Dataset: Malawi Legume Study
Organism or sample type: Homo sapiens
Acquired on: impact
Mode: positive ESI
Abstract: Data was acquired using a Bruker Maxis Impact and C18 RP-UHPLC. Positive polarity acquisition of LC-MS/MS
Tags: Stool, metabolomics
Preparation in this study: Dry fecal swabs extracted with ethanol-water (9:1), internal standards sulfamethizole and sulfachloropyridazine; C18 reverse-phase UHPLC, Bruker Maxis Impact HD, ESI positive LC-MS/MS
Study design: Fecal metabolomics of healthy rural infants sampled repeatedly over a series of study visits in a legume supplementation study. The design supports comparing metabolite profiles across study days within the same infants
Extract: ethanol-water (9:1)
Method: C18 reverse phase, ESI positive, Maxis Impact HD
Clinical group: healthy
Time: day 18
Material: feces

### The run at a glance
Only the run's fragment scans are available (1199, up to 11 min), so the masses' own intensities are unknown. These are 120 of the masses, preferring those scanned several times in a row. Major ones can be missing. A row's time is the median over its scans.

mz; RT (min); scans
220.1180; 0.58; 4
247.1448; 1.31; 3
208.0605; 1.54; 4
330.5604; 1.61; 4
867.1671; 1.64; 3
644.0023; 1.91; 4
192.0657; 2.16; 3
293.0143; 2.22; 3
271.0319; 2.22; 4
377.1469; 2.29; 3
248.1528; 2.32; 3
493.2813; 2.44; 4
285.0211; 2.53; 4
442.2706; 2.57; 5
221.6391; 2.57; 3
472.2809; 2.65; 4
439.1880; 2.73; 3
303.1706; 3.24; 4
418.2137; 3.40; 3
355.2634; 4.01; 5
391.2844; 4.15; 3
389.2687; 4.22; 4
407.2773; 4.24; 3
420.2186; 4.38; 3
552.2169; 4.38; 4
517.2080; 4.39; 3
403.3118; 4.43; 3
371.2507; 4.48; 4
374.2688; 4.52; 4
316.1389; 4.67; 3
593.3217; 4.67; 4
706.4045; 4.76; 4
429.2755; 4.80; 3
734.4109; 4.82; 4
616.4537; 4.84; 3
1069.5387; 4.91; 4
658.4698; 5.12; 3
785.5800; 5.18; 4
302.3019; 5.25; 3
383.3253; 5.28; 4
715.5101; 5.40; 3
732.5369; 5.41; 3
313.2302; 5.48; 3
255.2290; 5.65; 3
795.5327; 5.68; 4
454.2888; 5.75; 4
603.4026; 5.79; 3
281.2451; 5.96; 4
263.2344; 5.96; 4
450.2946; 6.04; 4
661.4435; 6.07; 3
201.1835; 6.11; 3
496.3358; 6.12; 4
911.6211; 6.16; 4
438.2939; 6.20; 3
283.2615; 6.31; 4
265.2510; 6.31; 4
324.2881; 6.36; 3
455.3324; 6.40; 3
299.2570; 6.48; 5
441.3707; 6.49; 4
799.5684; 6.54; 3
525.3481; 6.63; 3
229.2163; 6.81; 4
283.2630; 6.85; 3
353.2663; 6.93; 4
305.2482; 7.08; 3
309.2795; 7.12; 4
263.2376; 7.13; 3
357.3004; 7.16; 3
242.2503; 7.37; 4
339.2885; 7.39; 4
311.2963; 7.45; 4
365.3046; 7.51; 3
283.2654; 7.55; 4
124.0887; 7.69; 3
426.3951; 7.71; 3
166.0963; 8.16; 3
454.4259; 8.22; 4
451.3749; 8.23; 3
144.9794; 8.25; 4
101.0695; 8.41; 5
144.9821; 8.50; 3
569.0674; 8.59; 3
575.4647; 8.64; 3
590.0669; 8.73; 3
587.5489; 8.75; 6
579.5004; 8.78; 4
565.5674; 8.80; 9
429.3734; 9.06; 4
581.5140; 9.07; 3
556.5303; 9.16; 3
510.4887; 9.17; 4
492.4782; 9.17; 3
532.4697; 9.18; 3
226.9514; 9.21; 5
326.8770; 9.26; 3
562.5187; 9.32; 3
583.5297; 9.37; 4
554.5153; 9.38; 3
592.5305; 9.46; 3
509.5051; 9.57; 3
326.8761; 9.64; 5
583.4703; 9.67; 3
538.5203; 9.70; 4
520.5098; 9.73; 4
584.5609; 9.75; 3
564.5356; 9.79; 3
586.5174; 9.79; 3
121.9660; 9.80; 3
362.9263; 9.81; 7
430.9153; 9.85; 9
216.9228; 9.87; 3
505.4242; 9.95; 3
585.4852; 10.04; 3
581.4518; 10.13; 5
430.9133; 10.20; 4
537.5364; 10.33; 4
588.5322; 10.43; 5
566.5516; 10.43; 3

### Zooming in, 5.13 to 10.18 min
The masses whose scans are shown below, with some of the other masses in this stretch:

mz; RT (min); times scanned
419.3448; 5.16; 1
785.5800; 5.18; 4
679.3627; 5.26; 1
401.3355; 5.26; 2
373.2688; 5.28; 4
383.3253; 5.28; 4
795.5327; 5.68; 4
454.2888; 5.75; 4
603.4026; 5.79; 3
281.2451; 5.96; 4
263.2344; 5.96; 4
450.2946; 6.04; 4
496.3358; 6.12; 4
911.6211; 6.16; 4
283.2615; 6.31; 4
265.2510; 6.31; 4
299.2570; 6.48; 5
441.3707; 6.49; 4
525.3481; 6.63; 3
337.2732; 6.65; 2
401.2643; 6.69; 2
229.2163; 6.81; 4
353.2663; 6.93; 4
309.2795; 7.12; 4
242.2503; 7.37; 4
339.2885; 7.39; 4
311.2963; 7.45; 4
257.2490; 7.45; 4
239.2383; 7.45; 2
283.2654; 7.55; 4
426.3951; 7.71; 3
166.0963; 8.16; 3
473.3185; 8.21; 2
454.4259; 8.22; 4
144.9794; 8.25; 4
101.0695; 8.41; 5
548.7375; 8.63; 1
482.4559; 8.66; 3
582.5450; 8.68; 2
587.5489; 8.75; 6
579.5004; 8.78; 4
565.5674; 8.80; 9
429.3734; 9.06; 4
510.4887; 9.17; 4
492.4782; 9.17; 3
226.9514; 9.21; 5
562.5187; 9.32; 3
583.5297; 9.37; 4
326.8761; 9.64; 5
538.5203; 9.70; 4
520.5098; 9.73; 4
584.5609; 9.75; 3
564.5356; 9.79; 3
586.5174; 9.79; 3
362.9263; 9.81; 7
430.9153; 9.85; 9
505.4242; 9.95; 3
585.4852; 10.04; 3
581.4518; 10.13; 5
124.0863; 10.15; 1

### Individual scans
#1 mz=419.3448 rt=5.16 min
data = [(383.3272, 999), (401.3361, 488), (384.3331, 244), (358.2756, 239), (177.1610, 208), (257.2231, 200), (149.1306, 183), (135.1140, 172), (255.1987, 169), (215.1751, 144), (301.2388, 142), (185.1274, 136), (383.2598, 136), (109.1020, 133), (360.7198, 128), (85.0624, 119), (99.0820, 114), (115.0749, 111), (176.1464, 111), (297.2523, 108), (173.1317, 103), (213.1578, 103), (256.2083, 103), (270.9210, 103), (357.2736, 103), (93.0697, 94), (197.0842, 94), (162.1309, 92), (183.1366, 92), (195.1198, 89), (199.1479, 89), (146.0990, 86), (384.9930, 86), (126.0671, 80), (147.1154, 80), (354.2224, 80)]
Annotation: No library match. Formula: undetermined. Small ions: 109.1020 C8H13+, 93.0697 C7H9+.

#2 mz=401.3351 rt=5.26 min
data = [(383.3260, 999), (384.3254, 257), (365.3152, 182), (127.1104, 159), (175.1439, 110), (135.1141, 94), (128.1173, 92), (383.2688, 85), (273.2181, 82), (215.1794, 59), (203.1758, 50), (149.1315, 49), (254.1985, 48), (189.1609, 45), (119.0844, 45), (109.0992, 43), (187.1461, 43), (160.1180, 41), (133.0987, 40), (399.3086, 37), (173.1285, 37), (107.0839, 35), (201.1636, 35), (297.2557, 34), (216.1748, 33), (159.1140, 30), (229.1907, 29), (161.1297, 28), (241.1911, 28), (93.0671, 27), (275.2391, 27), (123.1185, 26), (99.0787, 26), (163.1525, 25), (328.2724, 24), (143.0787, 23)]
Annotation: Ion formula probably C22H45N2O4+. A better scan would help confirm this.
Fragment ions: 119.0844 = C9H11+ | 127.1104 = C8H15O+ | 149.1315 = C11H17+ | 175.1439 = C8H19N2O2+ | 187.1461 = C14H19+ | 203.1758 = C10H23N2O2+ | 215.1794 = C16H23+ | 273.2181 = C14H29N2O3+ | 365.3152 = C22H41N2O2+ loss of 2 H2O | 383.3260 = C22H43N2O3+ loss of H2O

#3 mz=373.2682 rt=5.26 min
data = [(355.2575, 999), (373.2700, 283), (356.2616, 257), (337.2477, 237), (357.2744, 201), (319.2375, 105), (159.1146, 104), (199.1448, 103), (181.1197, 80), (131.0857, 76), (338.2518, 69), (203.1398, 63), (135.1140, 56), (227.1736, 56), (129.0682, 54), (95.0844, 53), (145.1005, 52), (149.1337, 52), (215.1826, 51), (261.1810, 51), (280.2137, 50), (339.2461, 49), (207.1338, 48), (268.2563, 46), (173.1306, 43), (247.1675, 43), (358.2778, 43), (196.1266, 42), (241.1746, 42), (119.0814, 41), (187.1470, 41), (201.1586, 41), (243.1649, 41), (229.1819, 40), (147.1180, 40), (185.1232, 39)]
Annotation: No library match. Ranked ion formulas (unconfirmed): C19H37N2O5+, score 0.72. If right, neutral C19H36N2O5, [M+H]+. Assuming C19H37N2O5+: fragments: 355.2575 C19H35N2O4+, 337.2477 C19H33N2O3+, 319.2375 C19H31N2O2+, 261.1810 C12H25N2O4+, 247.1675 C16H23O2+, 227.1736 C12H23N2O2+, 207.1338 C8H19N2O4+, 203.1398 C9H19N2O3+, 201.1586 C10H21N2O2+, 199.1448 C10H19N2O2+, 187.1470 C14H19+, 173.1306 C13H17+, 145.1005 C11H13+, 131.0857 C10H11+, 119.0814 C4H11N2O2+, 95.0844 C7H11+. Losses from the precursor: H2O to 355.2575, 2 H2O to 337.2477.

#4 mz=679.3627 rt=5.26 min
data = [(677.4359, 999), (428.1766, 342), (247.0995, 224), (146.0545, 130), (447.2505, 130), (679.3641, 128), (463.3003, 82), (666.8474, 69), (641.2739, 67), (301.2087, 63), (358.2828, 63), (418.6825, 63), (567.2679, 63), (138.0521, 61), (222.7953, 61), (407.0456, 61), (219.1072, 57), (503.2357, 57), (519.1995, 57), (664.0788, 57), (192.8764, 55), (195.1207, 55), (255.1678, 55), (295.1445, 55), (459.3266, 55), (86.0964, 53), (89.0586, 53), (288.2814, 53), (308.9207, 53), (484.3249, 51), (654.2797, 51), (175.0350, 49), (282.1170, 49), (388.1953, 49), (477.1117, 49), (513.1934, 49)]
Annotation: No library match. Formula: undetermined. Small ions: 89.0586 C4H9O2+, 86.0964 C5H12N+.

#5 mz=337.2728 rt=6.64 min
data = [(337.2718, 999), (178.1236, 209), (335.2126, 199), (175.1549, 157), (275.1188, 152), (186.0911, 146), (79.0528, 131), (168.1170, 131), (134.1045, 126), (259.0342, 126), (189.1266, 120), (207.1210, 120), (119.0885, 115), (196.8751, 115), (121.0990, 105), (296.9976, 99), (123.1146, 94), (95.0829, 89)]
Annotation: Composition C21H37O3+; not identified further. A better scan would help confirm this.

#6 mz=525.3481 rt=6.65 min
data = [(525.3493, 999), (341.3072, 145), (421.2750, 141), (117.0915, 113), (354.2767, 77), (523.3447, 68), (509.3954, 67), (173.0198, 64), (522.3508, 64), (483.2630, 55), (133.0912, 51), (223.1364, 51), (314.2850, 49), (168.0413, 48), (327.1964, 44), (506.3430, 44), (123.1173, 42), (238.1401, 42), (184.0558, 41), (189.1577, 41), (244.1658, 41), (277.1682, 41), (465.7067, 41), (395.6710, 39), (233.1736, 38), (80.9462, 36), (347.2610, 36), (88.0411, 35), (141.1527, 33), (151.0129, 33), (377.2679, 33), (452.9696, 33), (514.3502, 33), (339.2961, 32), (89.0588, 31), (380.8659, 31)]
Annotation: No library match. Formula: undetermined. Small ions: 123.1173 C9H15+, 117.0915 C6H13O2+, 89.0588 C4H9O2+. Often a marker: 89.0588 (polyethylene glycol unit); isomers are possible.

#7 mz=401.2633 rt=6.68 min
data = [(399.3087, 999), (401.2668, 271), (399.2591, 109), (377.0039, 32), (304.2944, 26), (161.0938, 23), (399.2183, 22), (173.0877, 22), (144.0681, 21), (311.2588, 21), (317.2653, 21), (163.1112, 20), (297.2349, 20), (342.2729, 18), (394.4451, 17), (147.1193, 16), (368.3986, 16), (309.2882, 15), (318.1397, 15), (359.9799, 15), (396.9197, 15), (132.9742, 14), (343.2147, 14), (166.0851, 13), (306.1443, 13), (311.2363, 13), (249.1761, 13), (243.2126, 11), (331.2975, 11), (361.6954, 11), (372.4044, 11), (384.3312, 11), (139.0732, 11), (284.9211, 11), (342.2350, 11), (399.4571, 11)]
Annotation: Composition C23H38NaO4+; not identified further. This ion alone may not settle the call. Much of the strong signal is not assigned to this ion.

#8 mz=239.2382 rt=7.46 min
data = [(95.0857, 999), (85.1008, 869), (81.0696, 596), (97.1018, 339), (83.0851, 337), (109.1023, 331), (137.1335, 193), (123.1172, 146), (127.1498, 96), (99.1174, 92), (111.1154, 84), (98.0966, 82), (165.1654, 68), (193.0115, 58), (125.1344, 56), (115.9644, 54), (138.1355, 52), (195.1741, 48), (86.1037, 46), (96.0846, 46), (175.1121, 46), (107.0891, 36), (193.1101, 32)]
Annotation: Composition C16H31O+; not identified further. Class: Fatty Acyls.
Fragment ions: 81.0696 = C6H9+ | 83.0851 = C6H11+ | 85.1008 = C6H13+ | 95.0857 = C7H11+ | 97.1018 = C7H13+ | 99.1174 = C7H15+ | 111.1154 = C8H15+ | 123.1172 = C9H15+ | 195.1741 = C13H23O+ loss of C3H8

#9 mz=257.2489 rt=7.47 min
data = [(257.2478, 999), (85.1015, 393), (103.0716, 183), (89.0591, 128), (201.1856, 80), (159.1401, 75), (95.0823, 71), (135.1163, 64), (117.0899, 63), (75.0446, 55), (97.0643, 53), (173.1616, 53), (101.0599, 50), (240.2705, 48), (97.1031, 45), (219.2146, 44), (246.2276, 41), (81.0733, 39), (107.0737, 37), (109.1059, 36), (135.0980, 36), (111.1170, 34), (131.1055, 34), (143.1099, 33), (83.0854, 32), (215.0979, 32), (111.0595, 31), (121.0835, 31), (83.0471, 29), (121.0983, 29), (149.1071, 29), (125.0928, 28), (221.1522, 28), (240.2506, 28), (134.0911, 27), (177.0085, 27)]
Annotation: Composition C16H33O2+; not identified further. Class: Fatty Acyls.
Fragment ions: 75.0446 = C3H7O2+ | 83.0854 = C6H11+ | 85.1015 = C6H13+ | 97.0643 = C6H9O+ | 101.0599 = C5H9O2+ | 111.1170 = C8H15+ | 117.0899 = C6H13O2+ | 131.1055 = C7H15O2+ | 135.1163 = C10H15+ | 201.1856 = C12H25O2+ loss of C4H8 | 257.2478 = precursor
Chance of each structure for C16H32O2 [M+H]+: Methyl pentadecanoate, CCCCCCCCCCCCCCC(=O)OC 0.24 | Ethyl myristate, CCCCCCCCCCCCCC(=O)OCC 0.11 | none of these 0.65

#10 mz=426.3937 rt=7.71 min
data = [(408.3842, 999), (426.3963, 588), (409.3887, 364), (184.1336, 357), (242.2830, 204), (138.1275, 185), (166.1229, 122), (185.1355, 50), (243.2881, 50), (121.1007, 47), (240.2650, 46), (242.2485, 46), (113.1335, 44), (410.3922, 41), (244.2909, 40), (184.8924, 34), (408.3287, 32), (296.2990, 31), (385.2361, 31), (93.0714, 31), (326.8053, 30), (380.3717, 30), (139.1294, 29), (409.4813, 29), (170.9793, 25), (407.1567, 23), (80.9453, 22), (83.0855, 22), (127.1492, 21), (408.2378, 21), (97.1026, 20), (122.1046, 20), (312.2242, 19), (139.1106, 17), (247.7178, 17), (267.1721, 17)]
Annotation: Likely formula C26H51NO3 ([M+H]+, ion C26H52NO3+). Class: Fatty Acyls.
Fragment ions: 121.1007 = C9H13+ | 138.1275 = C9H16N+ | 166.1229 = C10H16NO+ | 184.1336 = C10H18NO2+ | 242.2485 = C15H32NO+ | 242.2830 = C16H36N+ | 408.3842 = C26H50NO2+ loss of H2O | 426.3963 = precursor
Chance of each structure for C26H51NO3 [M+H]+: CCCCCCCCCCCCCCCCNC(=O)CCCCCCCCC(=O)O (in silico) 0.18 | none of these 0.82

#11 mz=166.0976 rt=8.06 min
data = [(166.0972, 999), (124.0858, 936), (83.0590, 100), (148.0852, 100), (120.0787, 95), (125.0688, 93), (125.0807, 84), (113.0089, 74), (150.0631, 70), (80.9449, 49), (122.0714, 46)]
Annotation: Likely formula C8H11N3O ([M+H]+, ion C8H12N3O+). Class: Organonitrogen compounds.
Fragment ions: 83.0590 = C4H7N2+ loss of C4H5NO | 122.0714 = C6H8N3+ loss of C2H4O | 124.0858 = C6H10N3+ loss of C2H2O | 148.0852 = C8H10N3+ loss of H2O | 166.0972 = precursor
Chance of each structure for C8H11N3O [M+H]+: N-(4,6-dimethylpyrimidin-2-yl)acetamide, CC(=O)Nc1nc(C)cc(C)n1 0.05 | N-(2,5-dimethylpyrimidin-4-yl)acetamide, CC(=O)Nc1nc(C)ncc1C (in silico) 0.05 | none of these 0.90

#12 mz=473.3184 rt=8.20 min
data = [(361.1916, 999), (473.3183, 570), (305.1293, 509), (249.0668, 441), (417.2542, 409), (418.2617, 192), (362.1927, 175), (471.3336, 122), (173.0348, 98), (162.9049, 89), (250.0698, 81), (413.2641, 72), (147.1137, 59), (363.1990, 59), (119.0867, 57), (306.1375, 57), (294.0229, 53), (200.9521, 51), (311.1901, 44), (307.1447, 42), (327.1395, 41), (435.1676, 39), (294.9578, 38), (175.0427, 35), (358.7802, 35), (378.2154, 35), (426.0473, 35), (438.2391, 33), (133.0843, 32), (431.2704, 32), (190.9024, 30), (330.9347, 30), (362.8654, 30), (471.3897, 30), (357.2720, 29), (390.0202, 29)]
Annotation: Likely formula C29H45O3P ([M+H]+, ion C29H46O3P+). Class: Benzene and substituted derivatives.
Fragment ions: 173.0348 = C7H10O3P+ | 249.0668 = C13H14O3P+ | 305.1293 = C17H22O3P+ | 307.1447 = C17H24O3P+ | 361.1916 = C21H30O3P+ | 417.2542 = C25H38O3P+ loss of C4H8 | 473.3183 = precursor
Chance of each structure for C29H45O3P [M+H]+: CC(C)(C)c1ccc(OP(C)(=O)Oc2ccc(C(C)(C)C)cc2C(C)(C)C)c(C(C)(C)C)c1 0.25 | bis(2,4-ditert-butylphenyl) methyl phosphite, COP(Oc1ccc(C(C)(C)C)cc1C(C)(C)C)Oc1ccc(C(C)(C)C)cc1C(C)(C)C 0.14 | Cc1cc(C(C)(C)C)c(OP(O)Oc2ccc(C(C)(C)C)cc2C(C)(C)C)c(C(C)(C)C)c1 0.11 | none of these 0.50

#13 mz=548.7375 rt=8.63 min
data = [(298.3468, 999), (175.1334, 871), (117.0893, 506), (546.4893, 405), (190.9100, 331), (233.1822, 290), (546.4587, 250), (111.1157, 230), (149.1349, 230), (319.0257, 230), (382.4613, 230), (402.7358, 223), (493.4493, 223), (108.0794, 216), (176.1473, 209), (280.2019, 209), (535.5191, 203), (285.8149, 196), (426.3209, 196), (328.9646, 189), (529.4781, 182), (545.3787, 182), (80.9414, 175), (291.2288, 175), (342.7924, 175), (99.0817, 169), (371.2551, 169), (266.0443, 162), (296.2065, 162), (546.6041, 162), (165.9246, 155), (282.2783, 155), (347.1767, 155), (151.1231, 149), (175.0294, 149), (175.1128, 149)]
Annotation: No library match. Formula: undetermined. Small ions: 151.1231 C9H15N2+, 111.1157 C8H15+.

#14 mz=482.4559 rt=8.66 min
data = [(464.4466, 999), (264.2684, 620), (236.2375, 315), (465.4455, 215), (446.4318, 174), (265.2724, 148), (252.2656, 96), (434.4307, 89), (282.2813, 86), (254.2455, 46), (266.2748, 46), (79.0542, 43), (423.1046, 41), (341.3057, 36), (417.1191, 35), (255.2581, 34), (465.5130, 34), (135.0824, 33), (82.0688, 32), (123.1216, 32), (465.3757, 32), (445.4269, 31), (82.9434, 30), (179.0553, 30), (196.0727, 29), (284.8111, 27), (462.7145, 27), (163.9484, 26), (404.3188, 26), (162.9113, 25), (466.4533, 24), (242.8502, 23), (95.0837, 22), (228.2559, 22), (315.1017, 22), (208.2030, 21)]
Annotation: ceramide; Cer 30:1;O2; C30H59NO3; [M+H]+. Only the total of carbons and double bonds is known.
Fragment ions: 79.0542 = C6H7+ | 236.2375 = C16H30N+ | 254.2455 = C16H32NO+ | 264.2684 = C18H34N+ | 446.4318 = C30H56NO+ loss of 2 H2O | 464.4466 = C30H58NO2+ loss of H2O

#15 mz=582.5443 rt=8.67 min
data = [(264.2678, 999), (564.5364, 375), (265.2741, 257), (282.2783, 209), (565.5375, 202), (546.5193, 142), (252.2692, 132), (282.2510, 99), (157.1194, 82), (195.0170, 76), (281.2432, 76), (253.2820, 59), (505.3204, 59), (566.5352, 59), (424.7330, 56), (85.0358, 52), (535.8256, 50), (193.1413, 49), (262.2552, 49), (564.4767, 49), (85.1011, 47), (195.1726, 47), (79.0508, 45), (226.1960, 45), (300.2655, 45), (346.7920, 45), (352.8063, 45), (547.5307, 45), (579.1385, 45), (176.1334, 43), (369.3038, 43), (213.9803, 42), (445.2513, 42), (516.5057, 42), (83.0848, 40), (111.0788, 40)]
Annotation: Likely formula C36H71NO4 ([M+H]+, ion C36H72NO4+). Class: Sphingolipids.
Fragment ions: 83.0848 = C6H11+ | 85.1011 = C6H13+ | 195.1726 = C13H23O+ | 252.2692 = C17H34N+ | 264.2678 = C18H34N+ | 282.2783 = C18H36NO+ | 546.5193 = C36H68NO2+ loss of 2 H2O | 564.5364 = C36H70NO3+ loss of H2O

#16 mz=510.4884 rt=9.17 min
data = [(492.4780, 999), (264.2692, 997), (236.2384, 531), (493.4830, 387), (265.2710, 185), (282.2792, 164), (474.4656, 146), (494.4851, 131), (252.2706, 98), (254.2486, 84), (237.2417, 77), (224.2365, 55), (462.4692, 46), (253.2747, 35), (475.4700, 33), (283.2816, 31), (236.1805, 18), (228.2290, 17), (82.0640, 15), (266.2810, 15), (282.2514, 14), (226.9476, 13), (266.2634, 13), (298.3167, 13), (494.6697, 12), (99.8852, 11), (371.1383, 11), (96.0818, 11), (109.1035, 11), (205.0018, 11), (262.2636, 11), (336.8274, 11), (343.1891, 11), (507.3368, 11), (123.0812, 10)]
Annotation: Level 3: Cer 32:1;O2 | C32H63NO3 | [M+H]+. Sum composition; the individual chains are not resolved.
Fragment ions: 224.2365 = C15H30N+ | 236.2384 = C16H30N+ | 254.2486 = C16H32NO+ | 264.2692 = C18H34N+ | 282.2792 = C18H36NO+ | 462.4692 = C31H60NO+ loss of CH4O2 | 474.4656 = C32H60NO+ loss of 2 H2O | 492.4780 = C32H62NO2+ loss of H2O

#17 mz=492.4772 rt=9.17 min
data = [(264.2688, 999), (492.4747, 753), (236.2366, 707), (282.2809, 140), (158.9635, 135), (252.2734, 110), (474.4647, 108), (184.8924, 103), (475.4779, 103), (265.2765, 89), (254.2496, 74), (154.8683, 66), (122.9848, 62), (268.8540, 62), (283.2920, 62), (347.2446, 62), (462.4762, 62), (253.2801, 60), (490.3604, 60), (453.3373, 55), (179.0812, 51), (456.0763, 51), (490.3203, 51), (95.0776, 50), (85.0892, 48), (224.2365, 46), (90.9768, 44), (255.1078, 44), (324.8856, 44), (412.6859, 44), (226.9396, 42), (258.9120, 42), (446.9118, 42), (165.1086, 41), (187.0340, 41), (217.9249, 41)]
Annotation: Elutes with scan 16, and the two masses fit one molecule, C32H63NO3, as [M+H]+ there and [M+H-H2O]+ here. The ion is then C32H62NO2+.
Fragment ions: 224.2365 = C15H30N+ | 236.2366 = C16H30N+ | 264.2688 = C18H34N+ | 474.4647 = C32H60NO+ loss of H2O | 492.4747 = precursor

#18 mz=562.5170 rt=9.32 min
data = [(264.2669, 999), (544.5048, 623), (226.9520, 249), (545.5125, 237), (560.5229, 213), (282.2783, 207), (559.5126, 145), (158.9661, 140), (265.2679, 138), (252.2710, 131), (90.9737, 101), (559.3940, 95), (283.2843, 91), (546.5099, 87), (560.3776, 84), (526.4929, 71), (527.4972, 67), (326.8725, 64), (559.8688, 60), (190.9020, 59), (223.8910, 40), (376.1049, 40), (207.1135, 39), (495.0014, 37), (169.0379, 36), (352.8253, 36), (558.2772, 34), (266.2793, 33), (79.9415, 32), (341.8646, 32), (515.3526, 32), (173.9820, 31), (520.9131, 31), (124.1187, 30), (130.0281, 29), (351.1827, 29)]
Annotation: Lipid: Cer 18:1;O2/18:2 (C36H67NO3, [M+H]+). Double-bond positions are not determined.
Fragment ions: 264.2669 = C18H34N+ | 282.2783 = C18H36NO+ | 526.4929 = C36H64NO+ loss of 2 H2O | 544.5048 = C36H66NO2+ loss of H2O

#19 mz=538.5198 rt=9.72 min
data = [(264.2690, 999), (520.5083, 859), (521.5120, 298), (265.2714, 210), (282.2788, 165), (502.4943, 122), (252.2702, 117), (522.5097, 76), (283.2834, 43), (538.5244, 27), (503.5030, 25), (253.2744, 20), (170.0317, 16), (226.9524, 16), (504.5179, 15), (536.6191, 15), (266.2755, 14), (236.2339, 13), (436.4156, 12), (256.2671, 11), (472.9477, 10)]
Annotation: Level 3: Cer 18:1;O2/16:0 | C34H67NO3 | [M+H]+.
Fragment ions: 264.2690 = C18H34N+ | 282.2788 = C18H36NO+ | 502.4943 = C34H64NO+ loss of 2 H2O | 520.5083 = C34H66NO2+ loss of H2O

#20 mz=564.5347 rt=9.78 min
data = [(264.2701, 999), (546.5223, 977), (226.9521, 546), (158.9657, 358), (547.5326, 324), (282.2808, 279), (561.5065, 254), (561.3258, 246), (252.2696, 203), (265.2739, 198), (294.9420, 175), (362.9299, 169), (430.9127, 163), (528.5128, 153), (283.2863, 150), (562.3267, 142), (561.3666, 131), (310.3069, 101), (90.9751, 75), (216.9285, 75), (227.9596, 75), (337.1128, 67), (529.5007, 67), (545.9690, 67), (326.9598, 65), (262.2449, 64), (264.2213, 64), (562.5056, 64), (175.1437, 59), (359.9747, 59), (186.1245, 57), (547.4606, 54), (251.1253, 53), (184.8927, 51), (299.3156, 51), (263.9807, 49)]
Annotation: ceramide; Cer 18:1;O2/18:1; C36H69NO3; [M+H]+.
Fragment ions: 252.2696 = C17H34N+ | 528.5128 = C36H66NO+ loss of 2 H2O | 546.5223 = C36H68NO2+ loss of H2O

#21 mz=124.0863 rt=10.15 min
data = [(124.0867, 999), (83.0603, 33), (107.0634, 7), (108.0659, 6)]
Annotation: Composition C6H10N3+; not identified further.
Fragment ions: 83.0603 = C4H7N2+ loss of C2H3N | 124.0867 = precursor

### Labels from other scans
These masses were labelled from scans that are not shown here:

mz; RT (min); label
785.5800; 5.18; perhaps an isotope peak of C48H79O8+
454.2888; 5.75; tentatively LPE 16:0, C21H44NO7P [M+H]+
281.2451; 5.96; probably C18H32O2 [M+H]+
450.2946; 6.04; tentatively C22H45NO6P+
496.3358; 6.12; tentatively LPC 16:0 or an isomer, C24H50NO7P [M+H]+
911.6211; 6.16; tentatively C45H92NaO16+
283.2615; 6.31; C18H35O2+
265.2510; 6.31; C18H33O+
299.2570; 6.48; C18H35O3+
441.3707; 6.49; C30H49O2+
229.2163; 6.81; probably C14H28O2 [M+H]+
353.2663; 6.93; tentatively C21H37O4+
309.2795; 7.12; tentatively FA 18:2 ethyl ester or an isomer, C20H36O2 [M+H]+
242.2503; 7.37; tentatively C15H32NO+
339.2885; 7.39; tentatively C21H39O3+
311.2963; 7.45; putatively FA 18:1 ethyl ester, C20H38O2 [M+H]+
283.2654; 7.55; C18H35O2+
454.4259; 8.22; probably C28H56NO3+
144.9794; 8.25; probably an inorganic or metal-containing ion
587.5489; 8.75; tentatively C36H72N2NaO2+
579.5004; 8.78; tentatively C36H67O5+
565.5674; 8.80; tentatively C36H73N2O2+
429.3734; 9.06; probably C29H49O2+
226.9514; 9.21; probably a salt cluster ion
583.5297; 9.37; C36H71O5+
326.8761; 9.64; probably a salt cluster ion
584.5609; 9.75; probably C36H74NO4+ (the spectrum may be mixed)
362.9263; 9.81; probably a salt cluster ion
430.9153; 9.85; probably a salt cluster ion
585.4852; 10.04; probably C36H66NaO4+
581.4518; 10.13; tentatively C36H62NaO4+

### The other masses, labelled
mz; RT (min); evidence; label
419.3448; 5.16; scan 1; not assigned
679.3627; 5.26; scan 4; not assigned
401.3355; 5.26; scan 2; tentatively C22H45N2O4+
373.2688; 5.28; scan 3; not assigned
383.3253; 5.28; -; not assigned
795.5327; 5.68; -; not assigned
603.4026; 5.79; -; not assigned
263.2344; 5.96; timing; probably [M+H-H2O]+ of the molecule that gives 281.2451 (C18H32O2)
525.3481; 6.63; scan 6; not assigned
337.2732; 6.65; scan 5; probably C21H37O3+
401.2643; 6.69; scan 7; probably C23H38NaO4+ (the spectrum may be mixed)
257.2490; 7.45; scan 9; C16H33O2+
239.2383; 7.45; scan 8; C16H31O+
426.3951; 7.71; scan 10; probably C26H51NO3 [M+H]+
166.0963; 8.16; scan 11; probably C8H11N3O [M+H]+
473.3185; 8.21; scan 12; probably C29H45O3P [M+H]+
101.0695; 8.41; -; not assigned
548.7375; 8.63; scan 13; not assigned
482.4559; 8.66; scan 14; Cer 30:1;O2, C30H59NO3 [M+H]+
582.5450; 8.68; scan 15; probably C36H71NO4 [M+H]+
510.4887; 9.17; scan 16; Cer 32:1;O2, C32H63NO3 [M+H]+
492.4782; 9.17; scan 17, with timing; probably [M+H-H2O]+ of the molecule that gives 510.4887 (Cer 32:1;O2)
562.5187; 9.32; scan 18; Cer 18:1;O2/18:2, C36H67NO3 [M+H]+
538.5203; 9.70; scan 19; Cer 18:1;O2/16:0, C34H67NO3 [M+H]+
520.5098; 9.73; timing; probably [M+H-H2O]+ of the molecule that gives 538.5203 (Cer 18:1;O2/16:0)
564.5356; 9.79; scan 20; Cer 18:1;O2/18:1, C36H69NO3 [M+H]+
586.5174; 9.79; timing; probably [M+Na]+ of the molecule that gives 564.5356 (Cer 18:1;O2/18:1)
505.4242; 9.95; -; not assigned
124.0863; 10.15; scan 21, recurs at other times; C6H10N3+ (perhaps background, or a peak's tail)

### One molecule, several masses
- At 5.96 min, 2 masses probably come from one molecule, C18H32O2: 281.2451 [M+H]+ and 263.2344 [M+H-H2O]+.
- At 9.17 min, 2 masses probably come from one molecule, Cer 32:1;O2 (C32H63NO3): 510.4887 [M+H]+ and 492.4782 [M+H-H2O]+.
- At 9.70 min, 2 masses probably come from one molecule, Cer 18:1;O2/16:0 (C34H67NO3): 538.5203 [M+H]+ and 520.5098 [M+H-H2O]+.
- At 9.79 min, 2 masses probably come from one molecule, Cer 18:1;O2/18:1 (C36H69NO3): 564.5356 [M+H]+ and 586.5174 [M+Na]+.